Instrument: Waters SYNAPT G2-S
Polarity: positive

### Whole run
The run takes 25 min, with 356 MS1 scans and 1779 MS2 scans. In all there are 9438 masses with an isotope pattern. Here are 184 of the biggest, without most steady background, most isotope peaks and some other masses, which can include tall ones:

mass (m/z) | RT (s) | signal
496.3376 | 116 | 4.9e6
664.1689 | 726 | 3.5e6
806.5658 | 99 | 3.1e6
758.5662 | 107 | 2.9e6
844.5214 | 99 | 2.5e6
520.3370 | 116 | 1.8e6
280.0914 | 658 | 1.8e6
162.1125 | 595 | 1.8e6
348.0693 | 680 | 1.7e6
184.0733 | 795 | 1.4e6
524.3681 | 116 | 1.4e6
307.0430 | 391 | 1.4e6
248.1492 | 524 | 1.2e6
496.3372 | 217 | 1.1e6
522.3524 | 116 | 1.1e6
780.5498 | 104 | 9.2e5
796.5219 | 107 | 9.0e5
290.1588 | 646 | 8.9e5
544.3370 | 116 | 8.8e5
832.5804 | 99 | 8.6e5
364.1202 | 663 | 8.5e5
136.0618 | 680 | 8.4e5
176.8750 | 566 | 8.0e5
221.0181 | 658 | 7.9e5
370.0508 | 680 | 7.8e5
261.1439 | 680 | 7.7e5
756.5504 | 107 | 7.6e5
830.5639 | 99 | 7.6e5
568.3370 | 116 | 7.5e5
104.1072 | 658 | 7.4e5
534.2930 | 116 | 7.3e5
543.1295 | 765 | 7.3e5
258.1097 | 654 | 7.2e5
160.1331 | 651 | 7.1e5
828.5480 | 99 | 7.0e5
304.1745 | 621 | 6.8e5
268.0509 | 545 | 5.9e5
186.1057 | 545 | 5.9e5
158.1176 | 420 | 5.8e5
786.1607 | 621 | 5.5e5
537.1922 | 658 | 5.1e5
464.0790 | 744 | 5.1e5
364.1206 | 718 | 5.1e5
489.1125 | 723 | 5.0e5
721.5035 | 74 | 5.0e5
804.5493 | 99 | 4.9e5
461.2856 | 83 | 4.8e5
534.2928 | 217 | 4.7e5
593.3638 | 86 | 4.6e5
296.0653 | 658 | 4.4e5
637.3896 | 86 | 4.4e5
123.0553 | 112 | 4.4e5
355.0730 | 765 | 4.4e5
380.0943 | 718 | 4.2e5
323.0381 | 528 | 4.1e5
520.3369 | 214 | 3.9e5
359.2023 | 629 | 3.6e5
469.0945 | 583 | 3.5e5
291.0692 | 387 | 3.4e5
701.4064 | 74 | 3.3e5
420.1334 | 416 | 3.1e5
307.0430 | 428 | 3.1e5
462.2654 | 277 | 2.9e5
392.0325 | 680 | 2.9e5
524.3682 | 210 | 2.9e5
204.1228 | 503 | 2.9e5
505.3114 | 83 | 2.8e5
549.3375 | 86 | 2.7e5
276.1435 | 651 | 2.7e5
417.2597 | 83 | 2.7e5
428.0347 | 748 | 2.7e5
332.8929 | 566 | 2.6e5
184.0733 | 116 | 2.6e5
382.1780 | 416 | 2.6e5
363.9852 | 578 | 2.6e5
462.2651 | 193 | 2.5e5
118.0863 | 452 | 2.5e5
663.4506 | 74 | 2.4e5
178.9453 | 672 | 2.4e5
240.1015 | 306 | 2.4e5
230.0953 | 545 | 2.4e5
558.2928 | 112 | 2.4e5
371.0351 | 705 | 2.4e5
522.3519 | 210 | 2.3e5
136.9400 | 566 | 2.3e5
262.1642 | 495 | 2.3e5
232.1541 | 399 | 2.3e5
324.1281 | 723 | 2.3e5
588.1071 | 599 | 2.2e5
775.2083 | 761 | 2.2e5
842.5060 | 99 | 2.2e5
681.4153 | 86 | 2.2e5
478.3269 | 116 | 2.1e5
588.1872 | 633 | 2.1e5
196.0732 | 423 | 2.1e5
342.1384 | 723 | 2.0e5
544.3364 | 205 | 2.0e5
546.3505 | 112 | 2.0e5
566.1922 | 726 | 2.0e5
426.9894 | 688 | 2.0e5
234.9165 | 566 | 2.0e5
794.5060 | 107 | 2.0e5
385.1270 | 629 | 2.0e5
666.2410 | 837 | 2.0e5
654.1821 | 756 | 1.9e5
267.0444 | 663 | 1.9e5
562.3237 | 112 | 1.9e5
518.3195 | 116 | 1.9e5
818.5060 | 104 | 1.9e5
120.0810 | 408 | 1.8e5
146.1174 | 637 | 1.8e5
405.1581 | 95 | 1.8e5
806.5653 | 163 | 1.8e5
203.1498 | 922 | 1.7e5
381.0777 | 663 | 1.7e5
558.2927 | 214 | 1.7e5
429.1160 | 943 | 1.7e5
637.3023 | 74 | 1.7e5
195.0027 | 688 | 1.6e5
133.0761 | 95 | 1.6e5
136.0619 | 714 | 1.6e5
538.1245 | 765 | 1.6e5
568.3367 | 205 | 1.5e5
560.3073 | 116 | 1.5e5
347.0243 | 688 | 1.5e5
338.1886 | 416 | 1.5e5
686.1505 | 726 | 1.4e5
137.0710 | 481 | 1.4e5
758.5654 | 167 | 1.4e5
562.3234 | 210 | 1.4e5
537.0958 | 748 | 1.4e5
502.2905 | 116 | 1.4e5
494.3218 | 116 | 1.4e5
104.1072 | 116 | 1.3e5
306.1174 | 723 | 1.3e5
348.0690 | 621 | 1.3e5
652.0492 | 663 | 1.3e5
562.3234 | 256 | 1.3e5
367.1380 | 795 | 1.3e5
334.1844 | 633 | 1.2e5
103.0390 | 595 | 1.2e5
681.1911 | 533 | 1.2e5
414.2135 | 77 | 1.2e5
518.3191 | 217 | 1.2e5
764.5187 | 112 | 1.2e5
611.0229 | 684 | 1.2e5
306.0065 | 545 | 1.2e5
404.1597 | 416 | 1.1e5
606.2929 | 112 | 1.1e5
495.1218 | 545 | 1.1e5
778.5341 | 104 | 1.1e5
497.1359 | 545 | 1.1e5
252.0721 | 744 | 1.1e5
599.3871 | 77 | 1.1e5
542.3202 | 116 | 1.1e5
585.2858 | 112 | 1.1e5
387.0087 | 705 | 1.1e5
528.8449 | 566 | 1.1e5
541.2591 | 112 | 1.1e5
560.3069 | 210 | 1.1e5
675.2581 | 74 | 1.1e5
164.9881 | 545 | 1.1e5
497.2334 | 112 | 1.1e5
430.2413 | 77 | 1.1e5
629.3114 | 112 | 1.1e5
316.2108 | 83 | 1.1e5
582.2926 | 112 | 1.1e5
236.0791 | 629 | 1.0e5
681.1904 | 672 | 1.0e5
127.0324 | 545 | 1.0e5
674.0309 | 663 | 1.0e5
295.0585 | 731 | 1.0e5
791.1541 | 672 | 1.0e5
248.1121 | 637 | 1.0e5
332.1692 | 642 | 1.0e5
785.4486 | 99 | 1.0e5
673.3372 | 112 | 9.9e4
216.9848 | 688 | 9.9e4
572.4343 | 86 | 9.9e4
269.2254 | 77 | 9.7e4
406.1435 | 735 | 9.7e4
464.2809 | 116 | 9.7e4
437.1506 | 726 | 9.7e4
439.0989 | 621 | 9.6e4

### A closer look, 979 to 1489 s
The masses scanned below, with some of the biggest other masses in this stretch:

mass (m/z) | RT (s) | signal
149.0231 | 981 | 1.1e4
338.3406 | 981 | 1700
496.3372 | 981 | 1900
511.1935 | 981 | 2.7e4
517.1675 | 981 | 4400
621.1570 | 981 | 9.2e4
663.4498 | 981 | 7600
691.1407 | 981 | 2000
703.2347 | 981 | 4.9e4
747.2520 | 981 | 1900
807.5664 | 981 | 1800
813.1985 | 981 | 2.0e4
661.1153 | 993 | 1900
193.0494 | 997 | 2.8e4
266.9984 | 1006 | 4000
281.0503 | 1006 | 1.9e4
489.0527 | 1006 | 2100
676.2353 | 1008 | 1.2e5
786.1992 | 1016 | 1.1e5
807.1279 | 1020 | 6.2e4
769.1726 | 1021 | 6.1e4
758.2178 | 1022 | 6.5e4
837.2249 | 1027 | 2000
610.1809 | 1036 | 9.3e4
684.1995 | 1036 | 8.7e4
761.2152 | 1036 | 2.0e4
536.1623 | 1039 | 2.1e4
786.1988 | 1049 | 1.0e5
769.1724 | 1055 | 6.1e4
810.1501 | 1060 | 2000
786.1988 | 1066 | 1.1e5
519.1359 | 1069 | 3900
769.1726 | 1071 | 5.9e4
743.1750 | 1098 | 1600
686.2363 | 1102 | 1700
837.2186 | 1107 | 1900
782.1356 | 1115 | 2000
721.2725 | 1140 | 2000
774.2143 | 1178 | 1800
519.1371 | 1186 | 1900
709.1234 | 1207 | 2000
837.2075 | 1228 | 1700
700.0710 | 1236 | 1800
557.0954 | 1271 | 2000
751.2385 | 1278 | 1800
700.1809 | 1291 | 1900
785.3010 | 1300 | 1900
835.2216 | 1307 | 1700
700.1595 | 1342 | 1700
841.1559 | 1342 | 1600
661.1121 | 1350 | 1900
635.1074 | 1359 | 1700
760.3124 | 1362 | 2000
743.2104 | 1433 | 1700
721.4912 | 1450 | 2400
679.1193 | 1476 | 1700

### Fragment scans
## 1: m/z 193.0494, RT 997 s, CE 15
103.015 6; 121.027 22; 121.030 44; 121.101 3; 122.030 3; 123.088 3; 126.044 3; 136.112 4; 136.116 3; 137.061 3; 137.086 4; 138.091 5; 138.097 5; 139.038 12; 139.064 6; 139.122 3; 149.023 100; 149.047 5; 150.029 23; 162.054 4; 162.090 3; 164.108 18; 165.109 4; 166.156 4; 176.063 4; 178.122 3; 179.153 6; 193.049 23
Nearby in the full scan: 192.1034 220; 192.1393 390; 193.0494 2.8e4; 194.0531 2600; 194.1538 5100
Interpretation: Best ion formula, uncertain: C10H9O4+. This spectrum alone may not be enough to confirm it.

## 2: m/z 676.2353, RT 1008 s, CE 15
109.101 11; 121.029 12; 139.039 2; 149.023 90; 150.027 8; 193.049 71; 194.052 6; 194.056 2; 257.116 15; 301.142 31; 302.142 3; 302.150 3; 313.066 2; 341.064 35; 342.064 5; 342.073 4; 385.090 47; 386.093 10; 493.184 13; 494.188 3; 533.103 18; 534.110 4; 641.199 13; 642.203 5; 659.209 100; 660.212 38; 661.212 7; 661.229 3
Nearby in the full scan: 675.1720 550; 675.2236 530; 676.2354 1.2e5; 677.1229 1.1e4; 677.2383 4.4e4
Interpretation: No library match. No formula scored well. Precursor loses H2O + NH3 to 641.199. Low-mass fragments fit 109.101 C8H13+.

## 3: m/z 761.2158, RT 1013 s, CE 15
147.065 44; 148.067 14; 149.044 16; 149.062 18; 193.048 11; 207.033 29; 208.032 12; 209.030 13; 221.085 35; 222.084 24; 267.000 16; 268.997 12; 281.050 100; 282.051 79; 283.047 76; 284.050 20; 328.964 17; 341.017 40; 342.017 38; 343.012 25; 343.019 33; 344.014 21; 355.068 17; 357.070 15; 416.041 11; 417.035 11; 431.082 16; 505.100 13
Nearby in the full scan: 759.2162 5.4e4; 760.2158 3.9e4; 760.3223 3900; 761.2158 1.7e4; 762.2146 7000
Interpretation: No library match. No formula scored well. Low-mass fragments fit 147.065 C6H11O4+.

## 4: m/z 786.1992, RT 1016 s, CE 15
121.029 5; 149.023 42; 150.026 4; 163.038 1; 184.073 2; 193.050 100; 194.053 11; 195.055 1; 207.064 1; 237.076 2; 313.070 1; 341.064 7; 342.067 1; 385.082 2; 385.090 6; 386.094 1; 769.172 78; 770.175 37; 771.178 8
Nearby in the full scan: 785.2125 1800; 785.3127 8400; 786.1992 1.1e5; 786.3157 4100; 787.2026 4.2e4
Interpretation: [M+NH4]+ of C40H32O16; best candidate, uncertain: O=C1OCCOC(=O)c2ccc(cc2)C(=O)OCCOC(=O)c2ccc(cc2)C(=O)OCCOC(=O)c2ccc(cc2)C(=O)OCCOC(=O)c2ccc1cc2.
Annotated peaks: m/z 341.064 C18H13O7+; m/z 385.090 C20H17O8+
Ranked candidates for C40H32O16 [M+NH4]+: O=C1OCCOC(=O)c2ccc(cc2)C(=O)OCCOC(=O)c2ccc(cc2)C(=O)OCCOC(=O)c2ccc(cc2)C(=O)OCCOC(=O)c2ccc1cc2: 0.53; something else: 0.47

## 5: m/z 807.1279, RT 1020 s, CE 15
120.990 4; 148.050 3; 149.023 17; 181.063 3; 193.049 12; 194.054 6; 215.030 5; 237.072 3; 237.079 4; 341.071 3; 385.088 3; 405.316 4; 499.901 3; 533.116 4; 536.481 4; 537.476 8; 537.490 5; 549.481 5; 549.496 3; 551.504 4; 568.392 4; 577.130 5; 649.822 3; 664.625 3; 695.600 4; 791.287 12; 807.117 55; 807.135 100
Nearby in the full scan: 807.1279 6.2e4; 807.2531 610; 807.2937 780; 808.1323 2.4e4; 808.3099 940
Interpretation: Best ion formula, uncertain: C40H32KO16+. This ion alone may not settle the call.

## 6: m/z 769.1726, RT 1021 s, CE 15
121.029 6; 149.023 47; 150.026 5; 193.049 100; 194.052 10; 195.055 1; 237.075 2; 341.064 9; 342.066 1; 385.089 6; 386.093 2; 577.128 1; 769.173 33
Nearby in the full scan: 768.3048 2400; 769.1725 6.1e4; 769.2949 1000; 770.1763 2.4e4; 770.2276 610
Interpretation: [M+H]+ of C40H32O16; best candidate, uncertain: O=C1OCCOC(=O)c2ccc(cc2)C(=O)OCCOC(=O)c2ccc(cc2)C(=O)OCCOC(=O)c2ccc(cc2)C(=O)OCCOC(=O)c2ccc1cc2.
Annotated peaks: m/z 341.064 C18H13O7+; m/z 769.173 C40H33O16+ precursor
Ranked candidates for C40H32O16 [M+H]+: O=C1OCCOC(=O)c2ccc(cc2)C(=O)OCCOC(=O)c2ccc(cc2)C(=O)OCCOC(=O)c2ccc(cc2)C(=O)OCCOC(=O)c2ccc1cc2: 0.54; something else: 0.46

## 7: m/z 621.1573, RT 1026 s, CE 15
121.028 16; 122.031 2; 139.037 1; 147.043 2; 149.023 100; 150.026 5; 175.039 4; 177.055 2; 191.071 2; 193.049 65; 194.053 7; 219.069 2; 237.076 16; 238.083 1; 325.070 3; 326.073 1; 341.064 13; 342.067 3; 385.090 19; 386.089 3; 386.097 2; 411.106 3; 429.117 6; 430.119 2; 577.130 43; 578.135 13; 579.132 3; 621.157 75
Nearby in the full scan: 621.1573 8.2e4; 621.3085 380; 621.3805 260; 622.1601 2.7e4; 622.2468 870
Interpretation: [M+H]+ of C32H28O13; best candidate, uncertain: O=C1OCCOCCOC(=O)c2ccc(cc2)C(=O)OCCOC(=O)c2ccc(cc2)C(=O)OCCOC(=O)c2ccc1cc2.
Annotated peaks: m/z 237.076 C12H13O5+; m/z 429.117 C22H21O9+ (C10H8O4 lost); m/z 621.157 C32H29O13+ precursor
Ranked candidates for C32H28O13 [M+H]+: O=C1OCCOCCOC(=O)c2ccc(cc2)C(=O)OCCOC(=O)c2ccc(cc2)C(=O)OCCOC(=O)c2ccc1cc2: 0.57; something else: 0.43

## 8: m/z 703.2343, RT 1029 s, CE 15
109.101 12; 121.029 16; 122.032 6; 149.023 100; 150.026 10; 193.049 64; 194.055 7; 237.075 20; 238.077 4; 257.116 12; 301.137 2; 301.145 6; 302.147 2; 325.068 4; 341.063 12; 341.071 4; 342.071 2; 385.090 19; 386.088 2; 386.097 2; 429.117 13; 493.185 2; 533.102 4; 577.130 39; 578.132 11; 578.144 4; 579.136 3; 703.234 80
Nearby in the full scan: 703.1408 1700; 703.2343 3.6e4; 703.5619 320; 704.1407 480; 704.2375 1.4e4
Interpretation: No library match. No formula scored well. Low-mass fragments fit 109.101 C8H13+.

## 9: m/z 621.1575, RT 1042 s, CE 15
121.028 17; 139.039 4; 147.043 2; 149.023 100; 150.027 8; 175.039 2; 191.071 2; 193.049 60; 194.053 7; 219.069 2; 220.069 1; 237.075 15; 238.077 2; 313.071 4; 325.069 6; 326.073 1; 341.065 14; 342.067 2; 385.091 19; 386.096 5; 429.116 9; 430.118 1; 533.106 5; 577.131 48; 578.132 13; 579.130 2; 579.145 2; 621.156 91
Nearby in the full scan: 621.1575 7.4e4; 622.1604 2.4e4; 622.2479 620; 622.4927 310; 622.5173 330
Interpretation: [M+H]+ of C32H28O13; best candidate, uncertain: O=C1OCCOCCOC(=O)c2ccc(cc2)C(=O)OCCOC(=O)c2ccc(cc2)C(=O)OCCOC(=O)c2ccc1cc2.
Annotated peaks: m/z 237.075 C12H13O5+; m/z 325.069 C18H13O6+; m/z 341.065 C18H13O7+; m/z 385.091 C20H17O8+; m/z 533.106 C28H21O11+ (C4H8O2 lost); m/z 577.131 C30H25O12+ (C2H4O lost); m/z 621.156 C32H29O13+ precursor
Ranked candidates for C32H28O13 [M+H]+: O=C1OCCOCCOC(=O)c2ccc(cc2)C(=O)OCCOC(=O)c2ccc(cc2)C(=O)OCCOC(=O)c2ccc1cc2: 0.57; something else: 0.43

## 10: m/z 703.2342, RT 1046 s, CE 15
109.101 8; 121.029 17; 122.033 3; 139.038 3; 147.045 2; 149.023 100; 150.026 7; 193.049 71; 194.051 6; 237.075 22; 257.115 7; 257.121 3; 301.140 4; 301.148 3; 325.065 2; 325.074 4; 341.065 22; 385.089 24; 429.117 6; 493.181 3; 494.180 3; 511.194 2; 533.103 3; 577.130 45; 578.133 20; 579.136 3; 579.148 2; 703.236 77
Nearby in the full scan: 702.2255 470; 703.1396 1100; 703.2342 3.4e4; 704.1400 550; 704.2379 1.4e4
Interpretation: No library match. No formula scored well. Low-mass fragments fit 109.101 C8H13+.

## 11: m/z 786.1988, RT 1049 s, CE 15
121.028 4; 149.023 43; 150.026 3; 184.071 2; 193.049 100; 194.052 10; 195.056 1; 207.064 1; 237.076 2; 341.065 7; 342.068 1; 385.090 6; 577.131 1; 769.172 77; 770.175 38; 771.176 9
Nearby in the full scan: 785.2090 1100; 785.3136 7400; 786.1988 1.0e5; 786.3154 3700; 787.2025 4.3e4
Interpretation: Best ion formula, uncertain: C40H36NO16+.
Annotated peaks: m/z 341.065 C18H13O7+

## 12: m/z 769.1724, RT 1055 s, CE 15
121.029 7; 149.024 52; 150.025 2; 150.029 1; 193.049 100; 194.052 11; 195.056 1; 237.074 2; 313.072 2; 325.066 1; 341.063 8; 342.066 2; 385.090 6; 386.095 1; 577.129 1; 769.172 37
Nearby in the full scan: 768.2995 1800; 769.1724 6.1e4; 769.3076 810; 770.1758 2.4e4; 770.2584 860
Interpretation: [M+H]+ of C40H32O16; best candidate, uncertain: O=C1OCCOC(=O)c2ccc(cc2)C(=O)OCCOC(=O)c2ccc(cc2)C(=O)OCCOC(=O)c2ccc(cc2)C(=O)OCCOC(=O)c2ccc1cc2.
Annotated peaks: m/z 385.090 C20H17O8+; m/z 769.172 C40H33O16+ precursor
Ranked candidates for C40H32O16 [M+H]+: O=C1OCCOC(=O)c2ccc(cc2)C(=O)OCCOC(=O)c2ccc(cc2)C(=O)OCCOC(=O)c2ccc(cc2)C(=O)OCCOC(=O)c2ccc1cc2: 0.54; something else: 0.46

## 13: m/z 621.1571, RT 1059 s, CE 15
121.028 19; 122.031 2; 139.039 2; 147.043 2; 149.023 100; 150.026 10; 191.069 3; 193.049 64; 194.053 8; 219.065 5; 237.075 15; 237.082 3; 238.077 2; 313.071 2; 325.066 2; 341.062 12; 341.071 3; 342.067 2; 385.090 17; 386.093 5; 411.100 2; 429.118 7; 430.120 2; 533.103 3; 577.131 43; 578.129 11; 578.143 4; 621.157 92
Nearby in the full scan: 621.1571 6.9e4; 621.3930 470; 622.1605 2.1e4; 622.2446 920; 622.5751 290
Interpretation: [M+H]+ of C32H28O13; best candidate, uncertain: O=C1OCCOCCOC(=O)c2ccc(cc2)C(=O)OCCOC(=O)c2ccc(cc2)C(=O)OCCOC(=O)c2ccc1cc2.
Annotated peaks: m/z 219.065 C12H11O4+; m/z 237.075 C12H13O5+; m/z 385.090 C20H17O8+; m/z 429.118 C22H21O9+ (C10H8O4 lost); m/z 621.157 C32H29O13+ precursor
Ranked candidates for C32H28O13 [M+H]+: O=C1OCCOCCOC(=O)c2ccc(cc2)C(=O)OCCOC(=O)c2ccc(cc2)C(=O)OCCOC(=O)c2ccc1cc2: 0.57; something else: 0.43

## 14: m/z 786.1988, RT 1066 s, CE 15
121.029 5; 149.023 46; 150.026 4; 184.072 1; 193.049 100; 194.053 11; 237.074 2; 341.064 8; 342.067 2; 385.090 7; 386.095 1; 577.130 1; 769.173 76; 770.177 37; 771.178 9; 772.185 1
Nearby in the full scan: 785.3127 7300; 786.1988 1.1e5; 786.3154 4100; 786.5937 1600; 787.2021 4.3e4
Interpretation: [M+NH4]+ of C40H32O16; best candidate, uncertain: O=C1OCCOC(=O)c2ccc(cc2)C(=O)OCCOC(=O)c2ccc(cc2)C(=O)OCCOC(=O)c2ccc(cc2)C(=O)OCCOC(=O)c2ccc1cc2.
Annotated peaks: m/z 385.090 C20H17O8+
Ranked candidates for C40H32O16 [M+NH4]+: O=C1OCCOC(=O)c2ccc(cc2)C(=O)OCCOC(=O)c2ccc(cc2)C(=O)OCCOC(=O)c2ccc(cc2)C(=O)OCCOC(=O)c2ccc1cc2: 0.53; something else: 0.47

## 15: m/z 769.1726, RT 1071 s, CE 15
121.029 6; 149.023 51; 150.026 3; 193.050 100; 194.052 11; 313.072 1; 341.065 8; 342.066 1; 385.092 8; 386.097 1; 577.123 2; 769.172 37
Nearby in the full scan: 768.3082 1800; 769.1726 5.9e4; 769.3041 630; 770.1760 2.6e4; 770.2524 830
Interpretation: [M+H]+ of C40H32O16; best candidate, uncertain: O=C1OCCOC(=O)c2ccc(cc2)C(=O)OCCOC(=O)c2ccc(cc2)C(=O)OCCOC(=O)c2ccc(cc2)C(=O)OCCOC(=O)c2ccc1cc2.
Annotated peaks: m/z 341.065 C18H13O7+; m/z 385.092 C20H17O8+; m/z 769.172 C40H33O16+ precursor
Ranked candidates for C40H32O16 [M+H]+: O=C1OCCOC(=O)c2ccc(cc2)C(=O)OCCOC(=O)c2ccc(cc2)C(=O)OCCOC(=O)c2ccc(cc2)C(=O)OCCOC(=O)c2ccc1cc2: 0.54; something else: 0.46

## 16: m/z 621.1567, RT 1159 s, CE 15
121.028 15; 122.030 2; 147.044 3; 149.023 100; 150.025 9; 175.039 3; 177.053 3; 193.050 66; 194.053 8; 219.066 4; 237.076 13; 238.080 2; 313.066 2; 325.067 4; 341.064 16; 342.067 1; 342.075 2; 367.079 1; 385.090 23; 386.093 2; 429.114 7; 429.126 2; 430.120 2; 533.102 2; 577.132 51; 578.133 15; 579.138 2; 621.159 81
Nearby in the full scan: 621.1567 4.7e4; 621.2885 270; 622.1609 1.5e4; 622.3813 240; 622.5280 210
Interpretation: [M+H]+ of C32H28O13; best candidate, uncertain: O=C1OCCOCCOC(=O)c2ccc(cc2)C(=O)OCCOC(=O)c2ccc(cc2)C(=O)OCCOC(=O)c2ccc1cc2.
Annotated peaks: m/z 237.076 C12H13O5+; m/z 577.132 C30H25O12+ (C2H4O lost); m/z 621.159 C32H29O13+ precursor
Ranked candidates for C32H28O13 [M+H]+: O=C1OCCOCCOC(=O)c2ccc(cc2)C(=O)OCCOC(=O)c2ccc(cc2)C(=O)OCCOC(=O)c2ccc1cc2: 0.57; something else: 0.43

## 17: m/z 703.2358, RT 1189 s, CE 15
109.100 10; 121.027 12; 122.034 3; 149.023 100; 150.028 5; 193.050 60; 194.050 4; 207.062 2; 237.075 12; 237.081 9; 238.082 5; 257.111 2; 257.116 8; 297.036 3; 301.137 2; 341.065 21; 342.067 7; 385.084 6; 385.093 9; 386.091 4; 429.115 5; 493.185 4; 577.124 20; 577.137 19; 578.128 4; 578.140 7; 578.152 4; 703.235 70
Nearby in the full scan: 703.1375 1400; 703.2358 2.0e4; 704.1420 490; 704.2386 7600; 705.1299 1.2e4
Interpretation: Ion C38H30F3N8O3+; neutral C38H29F3N8O3, RDBE 27; structure open.
Annotated peaks: m/z 109.100 C8H13+; m/z 237.075 C11H7N7+•; m/z 386.091 C23H11F3N3+; m/z 577.124 C31H16F3N6O3+ (C7H14N2 lost); m/z 703.235 C38H30F3N8O3+ precursor

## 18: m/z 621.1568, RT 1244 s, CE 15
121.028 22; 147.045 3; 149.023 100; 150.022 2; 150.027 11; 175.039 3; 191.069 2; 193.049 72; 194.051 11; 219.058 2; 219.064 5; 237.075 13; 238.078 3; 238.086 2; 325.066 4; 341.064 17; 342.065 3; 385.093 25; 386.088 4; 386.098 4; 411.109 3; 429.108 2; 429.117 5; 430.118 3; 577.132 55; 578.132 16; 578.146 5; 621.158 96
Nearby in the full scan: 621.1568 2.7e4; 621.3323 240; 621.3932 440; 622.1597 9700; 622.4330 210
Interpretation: [M+H]+ of C32H28O13; best candidate, uncertain: O=C1OCCOCCOC(=O)c2ccc(cc2)C(=O)OCCOC(=O)c2ccc(cc2)C(=O)OCCOC(=O)c2ccc1cc2.
Annotated peaks: m/z 237.075 C12H13O5+; m/z 385.093 C20H17O8+; m/z 429.117 C22H21O9+ (C10H8O4 lost); m/z 577.132 C30H25O12+ (C2H4O lost); m/z 621.158 C32H29O13+ precursor
Ranked candidates for C32H28O13 [M+H]+: O=C1OCCOCCOC(=O)c2ccc(cc2)C(=O)OCCOC(=O)c2ccc(cc2)C(=O)OCCOC(=O)c2ccc1cc2: 0.56; something else: 0.44

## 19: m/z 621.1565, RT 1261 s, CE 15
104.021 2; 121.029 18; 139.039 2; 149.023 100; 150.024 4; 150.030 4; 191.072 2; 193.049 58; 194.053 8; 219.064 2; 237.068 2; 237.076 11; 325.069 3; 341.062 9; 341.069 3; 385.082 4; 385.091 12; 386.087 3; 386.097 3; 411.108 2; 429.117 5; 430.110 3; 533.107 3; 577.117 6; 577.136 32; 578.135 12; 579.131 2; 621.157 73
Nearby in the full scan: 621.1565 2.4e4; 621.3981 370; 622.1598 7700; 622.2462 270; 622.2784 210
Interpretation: [M+H]+ of C32H28O13; best candidate, uncertain: O=C1OCCOCCOC(=O)c2ccc(cc2)C(=O)OCCOC(=O)c2ccc(cc2)C(=O)OCCOC(=O)c2ccc1cc2.
Annotated peaks: m/z 237.076 C12H13O5+; m/z 385.091 C20H17O8+; m/z 429.117 C22H21O9+ (C10H8O4 lost); m/z 577.136 C30H25O12+ (C2H4O lost); m/z 621.157 C32H29O13+ precursor
Ranked candidates for C32H28O13 [M+H]+: O=C1OCCOCCOC(=O)c2ccc(cc2)C(=O)OCCOC(=O)c2ccc(cc2)C(=O)OCCOC(=O)c2ccc1cc2: 0.56; something else: 0.44

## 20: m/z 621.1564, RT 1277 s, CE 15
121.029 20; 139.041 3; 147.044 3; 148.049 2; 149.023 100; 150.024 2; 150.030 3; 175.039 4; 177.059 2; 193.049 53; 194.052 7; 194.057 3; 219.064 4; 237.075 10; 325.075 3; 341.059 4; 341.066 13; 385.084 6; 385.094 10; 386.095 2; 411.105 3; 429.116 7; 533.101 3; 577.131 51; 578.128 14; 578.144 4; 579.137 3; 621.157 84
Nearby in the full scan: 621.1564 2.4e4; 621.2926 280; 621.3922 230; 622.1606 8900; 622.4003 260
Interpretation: [M+H]+ of C32H28O13; best candidate, uncertain: O=C1OCCOCCOC(=O)c2ccc(cc2)C(=O)OCCOC(=O)c2ccc(cc2)C(=O)OCCOC(=O)c2ccc1cc2.
Annotated peaks: m/z 175.039 C10H7O3+; m/z 341.066 C18H13O7+; m/z 429.116 C22H21O9+ (C10H8O4 lost); m/z 621.157 C32H29O13+ precursor
Ranked candidates for C32H28O13 [M+H]+: O=C1OCCOCCOC(=O)c2ccc(cc2)C(=O)OCCOC(=O)c2ccc(cc2)C(=O)OCCOC(=O)c2ccc1cc2: 0.56; something else: 0.44

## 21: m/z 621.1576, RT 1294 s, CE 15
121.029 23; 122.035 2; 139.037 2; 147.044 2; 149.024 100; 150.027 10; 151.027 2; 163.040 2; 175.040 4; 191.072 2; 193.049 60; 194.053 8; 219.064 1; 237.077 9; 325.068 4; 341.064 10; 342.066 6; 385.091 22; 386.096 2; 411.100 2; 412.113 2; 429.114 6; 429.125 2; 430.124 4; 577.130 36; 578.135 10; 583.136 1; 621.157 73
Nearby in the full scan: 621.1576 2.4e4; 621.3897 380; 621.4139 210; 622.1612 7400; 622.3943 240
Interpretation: [M+H]+ of C32H28O13; best candidate, uncertain: O=C1OCCOCCOC(=O)c2ccc(cc2)C(=O)OCCOC(=O)c2ccc(cc2)C(=O)OCCOC(=O)c2ccc1cc2.
Annotated peaks: m/z 385.091 C20H17O8+; m/z 429.114 C29H17O4+; m/z 621.157 C32H29O13+ precursor
Ranked candidates for C32H28O13 [M+H]+: O=C1OCCOCCOC(=O)c2ccc(cc2)C(=O)OCCOC(=O)c2ccc(cc2)C(=O)OCCOC(=O)c2ccc1cc2: 0.57; something else: 0.43

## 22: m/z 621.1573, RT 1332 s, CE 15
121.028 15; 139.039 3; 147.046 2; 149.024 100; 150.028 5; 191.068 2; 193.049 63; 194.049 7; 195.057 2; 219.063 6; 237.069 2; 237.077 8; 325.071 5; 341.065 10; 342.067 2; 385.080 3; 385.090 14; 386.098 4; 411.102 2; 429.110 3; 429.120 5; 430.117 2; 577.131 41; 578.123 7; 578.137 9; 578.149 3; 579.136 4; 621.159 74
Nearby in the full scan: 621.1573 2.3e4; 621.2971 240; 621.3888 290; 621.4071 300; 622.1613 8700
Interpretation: [M+H]+ of C32H28O13; best candidate, uncertain: O=C1OCCOCCOC(=O)c2ccc(cc2)C(=O)OCCOC(=O)c2ccc(cc2)C(=O)OCCOC(=O)c2ccc1cc2.
Annotated peaks: m/z 237.077 C12H13O5+; m/z 325.071 C18H13O6+; m/z 341.065 C18H13O7+; m/z 385.090 C20H17O8+; m/z 621.159 C32H29O13+ precursor
Ranked candidates for C32H28O13 [M+H]+: O=C1OCCOCCOC(=O)c2ccc(cc2)C(=O)OCCOC(=O)c2ccc(cc2)C(=O)OCCOC(=O)c2ccc1cc2: 0.56; something else: 0.44

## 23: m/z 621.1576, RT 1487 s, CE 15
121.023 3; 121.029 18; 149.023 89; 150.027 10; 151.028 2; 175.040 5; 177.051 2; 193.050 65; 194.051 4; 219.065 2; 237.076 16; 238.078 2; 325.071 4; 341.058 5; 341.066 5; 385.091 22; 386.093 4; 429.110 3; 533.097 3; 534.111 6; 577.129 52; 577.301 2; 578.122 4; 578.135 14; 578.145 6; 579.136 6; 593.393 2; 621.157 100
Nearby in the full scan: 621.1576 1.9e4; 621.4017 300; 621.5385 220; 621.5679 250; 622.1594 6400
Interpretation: [M+H]+ of C32H28O13; best candidate, uncertain: O=C1OCCOCCOC(=O)c2ccc(cc2)C(=O)OCCOC(=O)c2ccc(cc2)C(=O)OCCOC(=O)c2ccc1cc2.
Annotated peaks: m/z 237.076 C12H13O5+; m/z 325.071 C18H13O6+; m/z 341.066 C18H13O7+; m/z 385.091 C20H17O8+; m/z 621.157 C32H29O13+ precursor
Ranked candidates for C32H28O13 [M+H]+: O=C1OCCOCCOC(=O)c2ccc(cc2)C(=O)OCCOC(=O)c2ccc(cc2)C(=O)OCCOC(=O)c2ccc1cc2: 0.56; something else: 0.44

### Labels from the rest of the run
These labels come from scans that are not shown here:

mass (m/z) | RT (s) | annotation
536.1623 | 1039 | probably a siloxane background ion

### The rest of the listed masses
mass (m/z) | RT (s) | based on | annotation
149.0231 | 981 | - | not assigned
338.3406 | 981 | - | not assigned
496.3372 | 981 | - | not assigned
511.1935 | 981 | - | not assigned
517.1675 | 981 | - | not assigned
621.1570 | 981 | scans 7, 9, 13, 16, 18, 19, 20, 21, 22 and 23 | tentatively O=C1OCCOCCOC(=O)c2ccc(cc2)C(=O)OCCOC(=O)c2ccc(cc2)C(=O)OCCOC(=O)c2ccc1cc2, C32H28O13 [M+H]+, usually a lab contaminant
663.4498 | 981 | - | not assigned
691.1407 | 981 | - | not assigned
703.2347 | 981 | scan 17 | C38H30F3N8O3+
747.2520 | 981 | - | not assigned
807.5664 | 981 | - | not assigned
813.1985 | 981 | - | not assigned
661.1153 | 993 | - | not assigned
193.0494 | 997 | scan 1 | tentatively C10H9O4+
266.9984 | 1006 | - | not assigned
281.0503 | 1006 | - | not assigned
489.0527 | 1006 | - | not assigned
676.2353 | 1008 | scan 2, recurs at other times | not assigned (perhaps background, or a peak's tail)
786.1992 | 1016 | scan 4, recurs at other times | tentatively O=C1OCCOC(=O)c2ccc(cc2)C(=O)OCCOC(=O)c2ccc(cc2)C(=O)OCCOC(=O)c2ccc(cc2)C(=O)OCCOC(=O)c2ccc1cc2, C40H32O16 [M+NH4]+, usually a lab contaminant (perhaps background, or a peak's tail)
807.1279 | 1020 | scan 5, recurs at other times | tentatively C40H32KO16+ (perhaps background, or a peak's tail)
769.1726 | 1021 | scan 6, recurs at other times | tentatively O=C1OCCOC(=O)c2ccc(cc2)C(=O)OCCOC(=O)c2ccc(cc2)C(=O)OCCOC(=O)c2ccc(cc2)C(=O)OCCOC(=O)c2ccc1cc2, C40H32O16 [M+H]+, usually a lab contaminant (perhaps background, or a peak's tail)
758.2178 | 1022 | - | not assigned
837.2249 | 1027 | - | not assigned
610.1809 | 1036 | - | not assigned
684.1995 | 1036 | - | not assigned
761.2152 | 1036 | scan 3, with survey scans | probably an isotope peak of 758.2178
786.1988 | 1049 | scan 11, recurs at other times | tentatively C40H36NO16+ (perhaps background, or a peak's tail)
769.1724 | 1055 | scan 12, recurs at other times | tentatively O=C1OCCOC(=O)c2ccc(cc2)C(=O)OCCOC(=O)c2ccc(cc2)C(=O)OCCOC(=O)c2ccc(cc2)C(=O)OCCOC(=O)c2ccc1cc2, C40H32O16 [M+H]+, usually a lab contaminant (perhaps background, or a peak's tail)
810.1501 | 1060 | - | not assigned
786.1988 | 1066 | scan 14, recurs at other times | tentatively O=C1OCCOC(=O)c2ccc(cc2)C(=O)OCCOC(=O)c2ccc(cc2)C(=O)OCCOC(=O)c2ccc(cc2)C(=O)OCCOC(=O)c2ccc1cc2, C40H32O16 [M+NH4]+, usually a lab contaminant (perhaps background, or a peak's tail)
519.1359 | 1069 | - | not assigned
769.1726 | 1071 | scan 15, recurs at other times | tentatively O=C1OCCOC(=O)c2ccc(cc2)C(=O)OCCOC(=O)c2ccc(cc2)C(=O)OCCOC(=O)c2ccc(cc2)C(=O)OCCOC(=O)c2ccc1cc2, C40H32O16 [M+H]+, usually a lab contaminant (perhaps background, or a peak's tail)
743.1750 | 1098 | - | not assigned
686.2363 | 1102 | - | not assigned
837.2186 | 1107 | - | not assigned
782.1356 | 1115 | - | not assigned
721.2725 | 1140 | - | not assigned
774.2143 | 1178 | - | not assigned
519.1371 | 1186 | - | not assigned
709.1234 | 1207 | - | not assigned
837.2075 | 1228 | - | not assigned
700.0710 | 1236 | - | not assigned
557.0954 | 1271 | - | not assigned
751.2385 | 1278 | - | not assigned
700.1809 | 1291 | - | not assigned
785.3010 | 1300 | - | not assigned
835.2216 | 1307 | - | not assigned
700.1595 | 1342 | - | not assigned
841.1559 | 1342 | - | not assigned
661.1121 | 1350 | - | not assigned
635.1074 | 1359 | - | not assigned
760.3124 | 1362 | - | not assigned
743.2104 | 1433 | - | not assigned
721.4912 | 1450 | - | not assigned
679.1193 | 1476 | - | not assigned